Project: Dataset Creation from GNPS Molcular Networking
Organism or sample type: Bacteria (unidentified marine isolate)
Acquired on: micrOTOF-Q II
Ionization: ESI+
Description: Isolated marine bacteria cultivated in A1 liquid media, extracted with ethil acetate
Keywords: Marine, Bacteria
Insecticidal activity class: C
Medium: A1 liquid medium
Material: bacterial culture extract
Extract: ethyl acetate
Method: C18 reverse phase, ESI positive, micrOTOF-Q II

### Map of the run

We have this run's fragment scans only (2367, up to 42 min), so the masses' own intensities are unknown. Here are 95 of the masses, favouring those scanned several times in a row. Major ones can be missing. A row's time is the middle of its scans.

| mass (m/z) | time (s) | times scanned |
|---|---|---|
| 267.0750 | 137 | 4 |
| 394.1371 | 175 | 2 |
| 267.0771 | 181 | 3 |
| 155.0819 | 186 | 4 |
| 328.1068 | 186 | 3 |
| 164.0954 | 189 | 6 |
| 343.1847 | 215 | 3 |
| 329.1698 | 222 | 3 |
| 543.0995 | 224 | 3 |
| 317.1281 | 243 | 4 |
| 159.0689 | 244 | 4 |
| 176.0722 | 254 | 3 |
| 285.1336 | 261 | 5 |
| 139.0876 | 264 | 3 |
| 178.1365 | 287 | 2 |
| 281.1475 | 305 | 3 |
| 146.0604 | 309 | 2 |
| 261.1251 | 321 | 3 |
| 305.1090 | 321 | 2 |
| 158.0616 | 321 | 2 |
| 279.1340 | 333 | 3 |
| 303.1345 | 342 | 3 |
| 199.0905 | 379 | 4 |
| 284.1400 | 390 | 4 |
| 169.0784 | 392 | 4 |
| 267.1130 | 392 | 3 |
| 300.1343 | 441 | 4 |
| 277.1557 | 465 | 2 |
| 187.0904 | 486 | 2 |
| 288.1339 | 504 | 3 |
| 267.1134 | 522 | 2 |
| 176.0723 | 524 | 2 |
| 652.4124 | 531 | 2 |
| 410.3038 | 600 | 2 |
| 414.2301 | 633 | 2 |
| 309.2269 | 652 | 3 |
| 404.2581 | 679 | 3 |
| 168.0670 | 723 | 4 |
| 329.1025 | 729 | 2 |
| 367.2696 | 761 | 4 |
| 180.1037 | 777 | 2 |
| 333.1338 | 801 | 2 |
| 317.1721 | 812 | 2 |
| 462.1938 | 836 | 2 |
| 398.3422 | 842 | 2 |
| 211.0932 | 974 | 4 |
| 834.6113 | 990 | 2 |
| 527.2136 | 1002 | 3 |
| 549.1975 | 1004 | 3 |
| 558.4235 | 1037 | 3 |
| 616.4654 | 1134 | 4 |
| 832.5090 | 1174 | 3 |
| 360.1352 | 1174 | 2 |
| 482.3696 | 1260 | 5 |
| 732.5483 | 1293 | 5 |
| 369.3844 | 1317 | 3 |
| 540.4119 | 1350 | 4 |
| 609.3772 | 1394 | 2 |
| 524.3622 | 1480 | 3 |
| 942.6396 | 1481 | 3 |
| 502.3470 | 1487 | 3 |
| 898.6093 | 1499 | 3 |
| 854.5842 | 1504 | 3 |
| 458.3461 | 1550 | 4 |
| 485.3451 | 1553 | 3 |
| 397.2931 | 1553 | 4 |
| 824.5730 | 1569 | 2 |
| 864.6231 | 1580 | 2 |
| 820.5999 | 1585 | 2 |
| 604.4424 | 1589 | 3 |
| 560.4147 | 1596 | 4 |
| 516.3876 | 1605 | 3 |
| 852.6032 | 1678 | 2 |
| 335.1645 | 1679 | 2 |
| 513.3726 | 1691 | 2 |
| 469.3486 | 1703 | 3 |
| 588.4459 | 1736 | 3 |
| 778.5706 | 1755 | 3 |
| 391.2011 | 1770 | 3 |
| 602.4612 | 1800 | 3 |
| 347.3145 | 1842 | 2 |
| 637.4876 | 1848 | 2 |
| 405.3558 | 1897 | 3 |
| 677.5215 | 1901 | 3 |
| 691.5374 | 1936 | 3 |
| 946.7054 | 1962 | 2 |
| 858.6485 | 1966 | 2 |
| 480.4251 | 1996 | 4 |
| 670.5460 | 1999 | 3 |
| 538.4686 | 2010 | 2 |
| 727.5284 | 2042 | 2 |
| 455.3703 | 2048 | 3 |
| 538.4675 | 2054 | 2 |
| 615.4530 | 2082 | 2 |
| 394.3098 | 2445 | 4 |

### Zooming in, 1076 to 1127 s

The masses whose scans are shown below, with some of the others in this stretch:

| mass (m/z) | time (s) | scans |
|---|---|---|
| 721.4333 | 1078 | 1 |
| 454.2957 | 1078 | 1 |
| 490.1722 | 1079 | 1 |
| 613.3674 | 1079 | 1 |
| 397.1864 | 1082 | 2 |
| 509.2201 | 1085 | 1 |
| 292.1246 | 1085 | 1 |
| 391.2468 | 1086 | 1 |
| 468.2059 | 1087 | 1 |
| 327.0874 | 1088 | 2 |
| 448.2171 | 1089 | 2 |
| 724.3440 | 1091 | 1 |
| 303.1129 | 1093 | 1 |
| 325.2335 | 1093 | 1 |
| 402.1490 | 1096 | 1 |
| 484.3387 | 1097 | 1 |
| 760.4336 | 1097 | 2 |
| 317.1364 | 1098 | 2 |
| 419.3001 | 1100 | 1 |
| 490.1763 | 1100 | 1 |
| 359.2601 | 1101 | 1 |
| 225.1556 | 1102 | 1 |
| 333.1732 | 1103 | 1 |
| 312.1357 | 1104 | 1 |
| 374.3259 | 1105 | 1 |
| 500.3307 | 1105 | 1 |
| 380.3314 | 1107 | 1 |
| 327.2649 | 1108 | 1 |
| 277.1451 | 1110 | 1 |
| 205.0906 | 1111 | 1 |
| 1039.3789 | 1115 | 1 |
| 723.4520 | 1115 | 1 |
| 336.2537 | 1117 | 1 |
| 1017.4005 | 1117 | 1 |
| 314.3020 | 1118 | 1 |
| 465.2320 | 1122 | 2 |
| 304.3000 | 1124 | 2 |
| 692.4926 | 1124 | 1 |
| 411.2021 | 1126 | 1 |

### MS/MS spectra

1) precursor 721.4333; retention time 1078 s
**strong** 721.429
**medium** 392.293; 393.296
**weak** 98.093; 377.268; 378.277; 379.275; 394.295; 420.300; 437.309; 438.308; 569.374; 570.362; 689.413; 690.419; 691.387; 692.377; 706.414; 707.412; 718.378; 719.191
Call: Formula: undetermined. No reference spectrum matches.

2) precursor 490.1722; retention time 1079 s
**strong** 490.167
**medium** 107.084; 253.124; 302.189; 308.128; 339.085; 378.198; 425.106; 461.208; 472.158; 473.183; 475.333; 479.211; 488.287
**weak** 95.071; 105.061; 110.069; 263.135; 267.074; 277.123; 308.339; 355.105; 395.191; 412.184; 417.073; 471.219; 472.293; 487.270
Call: Mass differences fit H2O to 472.158. Formula: undetermined. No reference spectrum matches.

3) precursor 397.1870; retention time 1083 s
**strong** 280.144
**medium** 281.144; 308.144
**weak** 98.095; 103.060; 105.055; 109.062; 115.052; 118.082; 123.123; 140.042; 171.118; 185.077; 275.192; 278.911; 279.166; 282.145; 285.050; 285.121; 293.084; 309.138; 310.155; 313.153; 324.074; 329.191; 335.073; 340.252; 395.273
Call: Tentatively CC(C)CC(NC(=O)c1cc2c(cn1)[nH]c1ccccc12)C(=O)NC(C)C(=O)O or a related isomer (C21H24N4O4, [M+H]+). (p = 0.51). Class: Carboxylic acids and derivatives.
Structure candidates for C21H24N4O4 [M+H]+, most likely first:
CC(C)CC(NC(=O)c1cc2c(cn1)[nH]c1ccccc12)C(=O)NC(C)C(=O)O, p=0.18
CCC(C)C(NC(=O)c1cc2c(cn1)[nH]c1ccccc12)C(=O)NC(C)C(=O)O, p=0.11
not listed, p=0.71
Assigned peaks:
98.095: C6H12N+
280.144: C17H18N3O+
313.153: C18H21N2O3+ (loss of C3H4N2O)

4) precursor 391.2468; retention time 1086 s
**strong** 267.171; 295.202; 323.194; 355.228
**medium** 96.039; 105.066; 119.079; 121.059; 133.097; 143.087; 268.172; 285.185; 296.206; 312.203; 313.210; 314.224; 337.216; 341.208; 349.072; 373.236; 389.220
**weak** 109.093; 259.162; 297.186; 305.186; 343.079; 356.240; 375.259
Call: Mass differences fit H2O to 373.236, 3 H2O to 337.216. Small ions: 119.079 C4H11N2O2+. Formula: undetermined. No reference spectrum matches.

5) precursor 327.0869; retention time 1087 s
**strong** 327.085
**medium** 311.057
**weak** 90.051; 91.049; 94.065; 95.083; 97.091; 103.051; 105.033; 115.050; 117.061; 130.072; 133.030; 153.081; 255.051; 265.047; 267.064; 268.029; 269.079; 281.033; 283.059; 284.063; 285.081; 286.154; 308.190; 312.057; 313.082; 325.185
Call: Tentative composition C18H15O6+. (p = 0.55).
Assigned peaks:
105.033: C7H5O+
265.047: C16H9O4+ (loss of C2H6O2)
267.064: C16H11O4+ (loss of C2H4O2)
269.079: C16H13O4+ (loss of C2H2O2)
283.059: C16H11O5+ (loss of C2H4O)
311.057: C17H11O6+ (loss of CH4)
327.085: C18H15O6+ precursor

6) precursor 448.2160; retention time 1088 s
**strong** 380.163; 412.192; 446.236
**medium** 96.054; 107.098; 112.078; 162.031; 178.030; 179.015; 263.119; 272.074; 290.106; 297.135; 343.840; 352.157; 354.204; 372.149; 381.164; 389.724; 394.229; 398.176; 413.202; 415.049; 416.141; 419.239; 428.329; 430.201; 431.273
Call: Mass differences fit H2O to 430.201, 2 H2O to 412.192. Formula: undetermined. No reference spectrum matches.

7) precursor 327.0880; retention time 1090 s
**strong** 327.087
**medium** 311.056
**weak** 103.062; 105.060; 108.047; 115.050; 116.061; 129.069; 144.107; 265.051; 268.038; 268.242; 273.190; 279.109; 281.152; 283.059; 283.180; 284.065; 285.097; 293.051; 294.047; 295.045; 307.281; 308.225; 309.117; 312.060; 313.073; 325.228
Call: Tentative composition C18H15O6+. (p = 0.59).
Assigned peaks:
129.069: C10H9+
265.051: C16H9O4+ (loss of C2H6O2)
283.059: C16H11O5+ (loss of C2H4O)
311.056: C17H11O6+ (loss of CH4)
327.087: C18H15O6+ precursor

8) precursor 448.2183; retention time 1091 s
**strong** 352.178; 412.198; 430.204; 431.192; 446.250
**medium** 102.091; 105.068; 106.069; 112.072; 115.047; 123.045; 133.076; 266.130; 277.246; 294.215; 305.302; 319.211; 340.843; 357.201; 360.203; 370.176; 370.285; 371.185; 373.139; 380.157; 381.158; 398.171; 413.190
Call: Mass differences fit NH3 to 431.192, H2O to 430.204, 2 H2O to 412.198, C5H8 to 380.157. Formula: undetermined. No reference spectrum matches.

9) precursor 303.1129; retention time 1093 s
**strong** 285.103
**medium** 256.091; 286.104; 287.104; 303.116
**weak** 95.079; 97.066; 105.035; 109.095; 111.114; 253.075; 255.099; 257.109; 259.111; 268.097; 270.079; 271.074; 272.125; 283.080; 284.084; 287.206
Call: Mass differences fit H2O to 285.103. Ranked ion formulas (unconfirmed): C16H16FN2O3+, score 0.77. Top candidate: [M+H]+ of C16H15FN2O3. If C16H16FN2O3+: peaks explained: 285.103 C16H14FN2O2+, 257.109 C15H14FN2O+, 255.099 C16H15O3+, 105.035 C4H6FO2+. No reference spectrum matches.

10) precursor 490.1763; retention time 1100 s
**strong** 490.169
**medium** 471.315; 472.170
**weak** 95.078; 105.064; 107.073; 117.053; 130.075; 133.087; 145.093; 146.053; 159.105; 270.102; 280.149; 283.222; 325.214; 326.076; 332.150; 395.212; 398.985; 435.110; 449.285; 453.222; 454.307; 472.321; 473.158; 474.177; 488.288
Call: Small ions: 117.053 C5H9O3+. Formula: undetermined. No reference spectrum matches.

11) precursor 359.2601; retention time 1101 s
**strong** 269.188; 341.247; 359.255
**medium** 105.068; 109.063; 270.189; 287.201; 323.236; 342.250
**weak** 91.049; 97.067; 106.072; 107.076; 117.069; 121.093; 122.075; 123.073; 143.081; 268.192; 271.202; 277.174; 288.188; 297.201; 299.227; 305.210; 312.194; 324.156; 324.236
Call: Likely formula C23H34O3 ([M+H]+, ion C23H35O3+). (p = 0.83). Class: Steroids and steroid derivatives.
Assigned peaks:
105.068: C8H9+
109.063: C7H9O+
117.069: C9H9+
269.188: C19H25O+ (loss of C4H10O2)
287.201: C19H27O2+ (loss of C4H8O)
323.236: C23H31O+ (loss of 2 H2O)
341.247: C23H33O2+ (loss of H2O)
359.255: C23H35O3+ precursor

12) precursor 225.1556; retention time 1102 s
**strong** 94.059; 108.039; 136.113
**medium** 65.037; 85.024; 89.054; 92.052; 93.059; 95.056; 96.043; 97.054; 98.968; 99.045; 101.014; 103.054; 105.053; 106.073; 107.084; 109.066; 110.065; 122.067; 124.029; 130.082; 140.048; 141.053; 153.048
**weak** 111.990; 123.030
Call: Formula: undetermined. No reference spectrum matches.

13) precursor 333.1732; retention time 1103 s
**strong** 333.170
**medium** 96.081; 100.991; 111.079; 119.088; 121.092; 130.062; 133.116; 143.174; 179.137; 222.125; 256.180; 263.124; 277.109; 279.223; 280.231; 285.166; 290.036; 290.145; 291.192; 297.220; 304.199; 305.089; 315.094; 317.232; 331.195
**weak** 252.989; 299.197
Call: Mass differences fit CH4S to 285.166, C4H8 to 277.109. Small ions: 96.081 C6H10N+. Formula: undetermined. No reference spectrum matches.

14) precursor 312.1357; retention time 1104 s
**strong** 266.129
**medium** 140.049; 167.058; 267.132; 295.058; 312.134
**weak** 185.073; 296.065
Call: Likely formula C17H17N3O3 ([M+H]+, ion C17H18N3O3+). (p = 1.00).
Structure candidates for C17H17N3O3 [M+H]+, most likely first:
CC(C)C(NC(=O)c1cc2c(cn1)[nH]c1ccccc12)C(=O)O, p=0.46
not listed, p=0.54
Assigned peaks:
140.049: C10H6N+
266.129: C16H16N3O+ (loss of CH2O2)
312.134: C17H18N3O3+ precursor

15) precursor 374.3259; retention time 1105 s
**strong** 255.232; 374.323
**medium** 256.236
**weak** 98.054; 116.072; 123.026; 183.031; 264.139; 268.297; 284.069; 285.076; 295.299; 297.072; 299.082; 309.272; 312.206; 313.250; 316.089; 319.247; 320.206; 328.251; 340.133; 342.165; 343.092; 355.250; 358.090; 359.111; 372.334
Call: Small ions: 116.072 C5H10NO2+. Ranked ion formulas (unconfirmed): C21H44NO4+, score 0.15. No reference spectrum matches.

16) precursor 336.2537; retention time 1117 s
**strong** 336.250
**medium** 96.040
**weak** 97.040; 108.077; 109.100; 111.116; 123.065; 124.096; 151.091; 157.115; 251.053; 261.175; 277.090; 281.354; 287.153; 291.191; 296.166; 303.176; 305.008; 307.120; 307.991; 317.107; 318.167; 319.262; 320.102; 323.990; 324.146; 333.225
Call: Tentative composition C20H34NO3+.

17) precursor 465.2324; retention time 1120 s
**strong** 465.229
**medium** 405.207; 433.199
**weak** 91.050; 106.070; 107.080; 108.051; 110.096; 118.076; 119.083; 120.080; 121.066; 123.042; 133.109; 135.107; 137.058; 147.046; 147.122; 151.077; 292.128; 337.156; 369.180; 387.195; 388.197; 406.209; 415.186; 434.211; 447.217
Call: Mass differences fit C2H4O2 to 405.207. Ranked ion formulas (unconfirmed): C26H33N4O2S+, score 0.09. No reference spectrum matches.

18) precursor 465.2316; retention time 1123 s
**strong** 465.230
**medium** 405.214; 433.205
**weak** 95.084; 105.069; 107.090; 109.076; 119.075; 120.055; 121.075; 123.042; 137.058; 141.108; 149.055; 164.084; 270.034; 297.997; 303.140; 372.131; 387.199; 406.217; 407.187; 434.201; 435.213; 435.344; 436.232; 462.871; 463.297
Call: Mass differences fit CH4O to 433.205. Small ions: 109.076 C6H9N2+. Formula: undetermined. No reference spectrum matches.

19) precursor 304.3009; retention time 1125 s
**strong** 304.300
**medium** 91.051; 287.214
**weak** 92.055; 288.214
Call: Ion formula C21H38N+; adduct and structure open. A better scan would help confirm this.

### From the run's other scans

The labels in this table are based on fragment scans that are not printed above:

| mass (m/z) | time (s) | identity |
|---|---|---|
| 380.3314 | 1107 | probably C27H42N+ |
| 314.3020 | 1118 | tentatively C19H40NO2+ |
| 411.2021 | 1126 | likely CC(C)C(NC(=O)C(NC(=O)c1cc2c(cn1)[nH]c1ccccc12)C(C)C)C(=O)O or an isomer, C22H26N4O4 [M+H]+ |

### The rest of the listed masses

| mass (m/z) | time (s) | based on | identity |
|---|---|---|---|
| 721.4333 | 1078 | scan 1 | unlabelled |
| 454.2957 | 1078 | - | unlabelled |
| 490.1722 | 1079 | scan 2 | unlabelled |
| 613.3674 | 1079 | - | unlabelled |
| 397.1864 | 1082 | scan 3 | tentatively CC(C)CC(NC(=O)c1cc2c(cn1)[nH]c1ccccc12)C(=O)NC(C)C(=O)O or an isomer, C21H24N4O4 [M+H]+ |
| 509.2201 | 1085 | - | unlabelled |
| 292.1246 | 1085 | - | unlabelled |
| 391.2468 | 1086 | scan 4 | unlabelled |
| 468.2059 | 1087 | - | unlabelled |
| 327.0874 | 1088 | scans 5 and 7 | tentatively C18H15O6+ |
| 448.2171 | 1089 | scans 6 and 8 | unlabelled |
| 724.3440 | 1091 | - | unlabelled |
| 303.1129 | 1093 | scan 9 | unlabelled |
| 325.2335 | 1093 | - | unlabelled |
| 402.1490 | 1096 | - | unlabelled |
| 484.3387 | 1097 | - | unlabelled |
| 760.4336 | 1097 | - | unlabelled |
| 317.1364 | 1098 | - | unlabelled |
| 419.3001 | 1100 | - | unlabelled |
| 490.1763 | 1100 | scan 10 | unlabelled |
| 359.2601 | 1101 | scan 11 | probably C23H34O3 [M+H]+ |
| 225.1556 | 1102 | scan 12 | unlabelled |
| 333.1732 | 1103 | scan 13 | unlabelled |
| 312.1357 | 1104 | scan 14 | probably C17H17N3O3 [M+H]+ |
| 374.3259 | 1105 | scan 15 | unlabelled |
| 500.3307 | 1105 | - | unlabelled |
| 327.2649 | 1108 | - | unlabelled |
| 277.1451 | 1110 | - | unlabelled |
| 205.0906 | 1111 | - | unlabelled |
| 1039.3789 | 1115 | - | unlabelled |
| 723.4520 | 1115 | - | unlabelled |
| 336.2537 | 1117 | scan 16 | tentatively C20H34NO3+ |
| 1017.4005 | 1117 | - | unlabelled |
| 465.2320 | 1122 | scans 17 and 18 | unlabelled |
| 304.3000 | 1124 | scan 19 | probably C21H38N+ |
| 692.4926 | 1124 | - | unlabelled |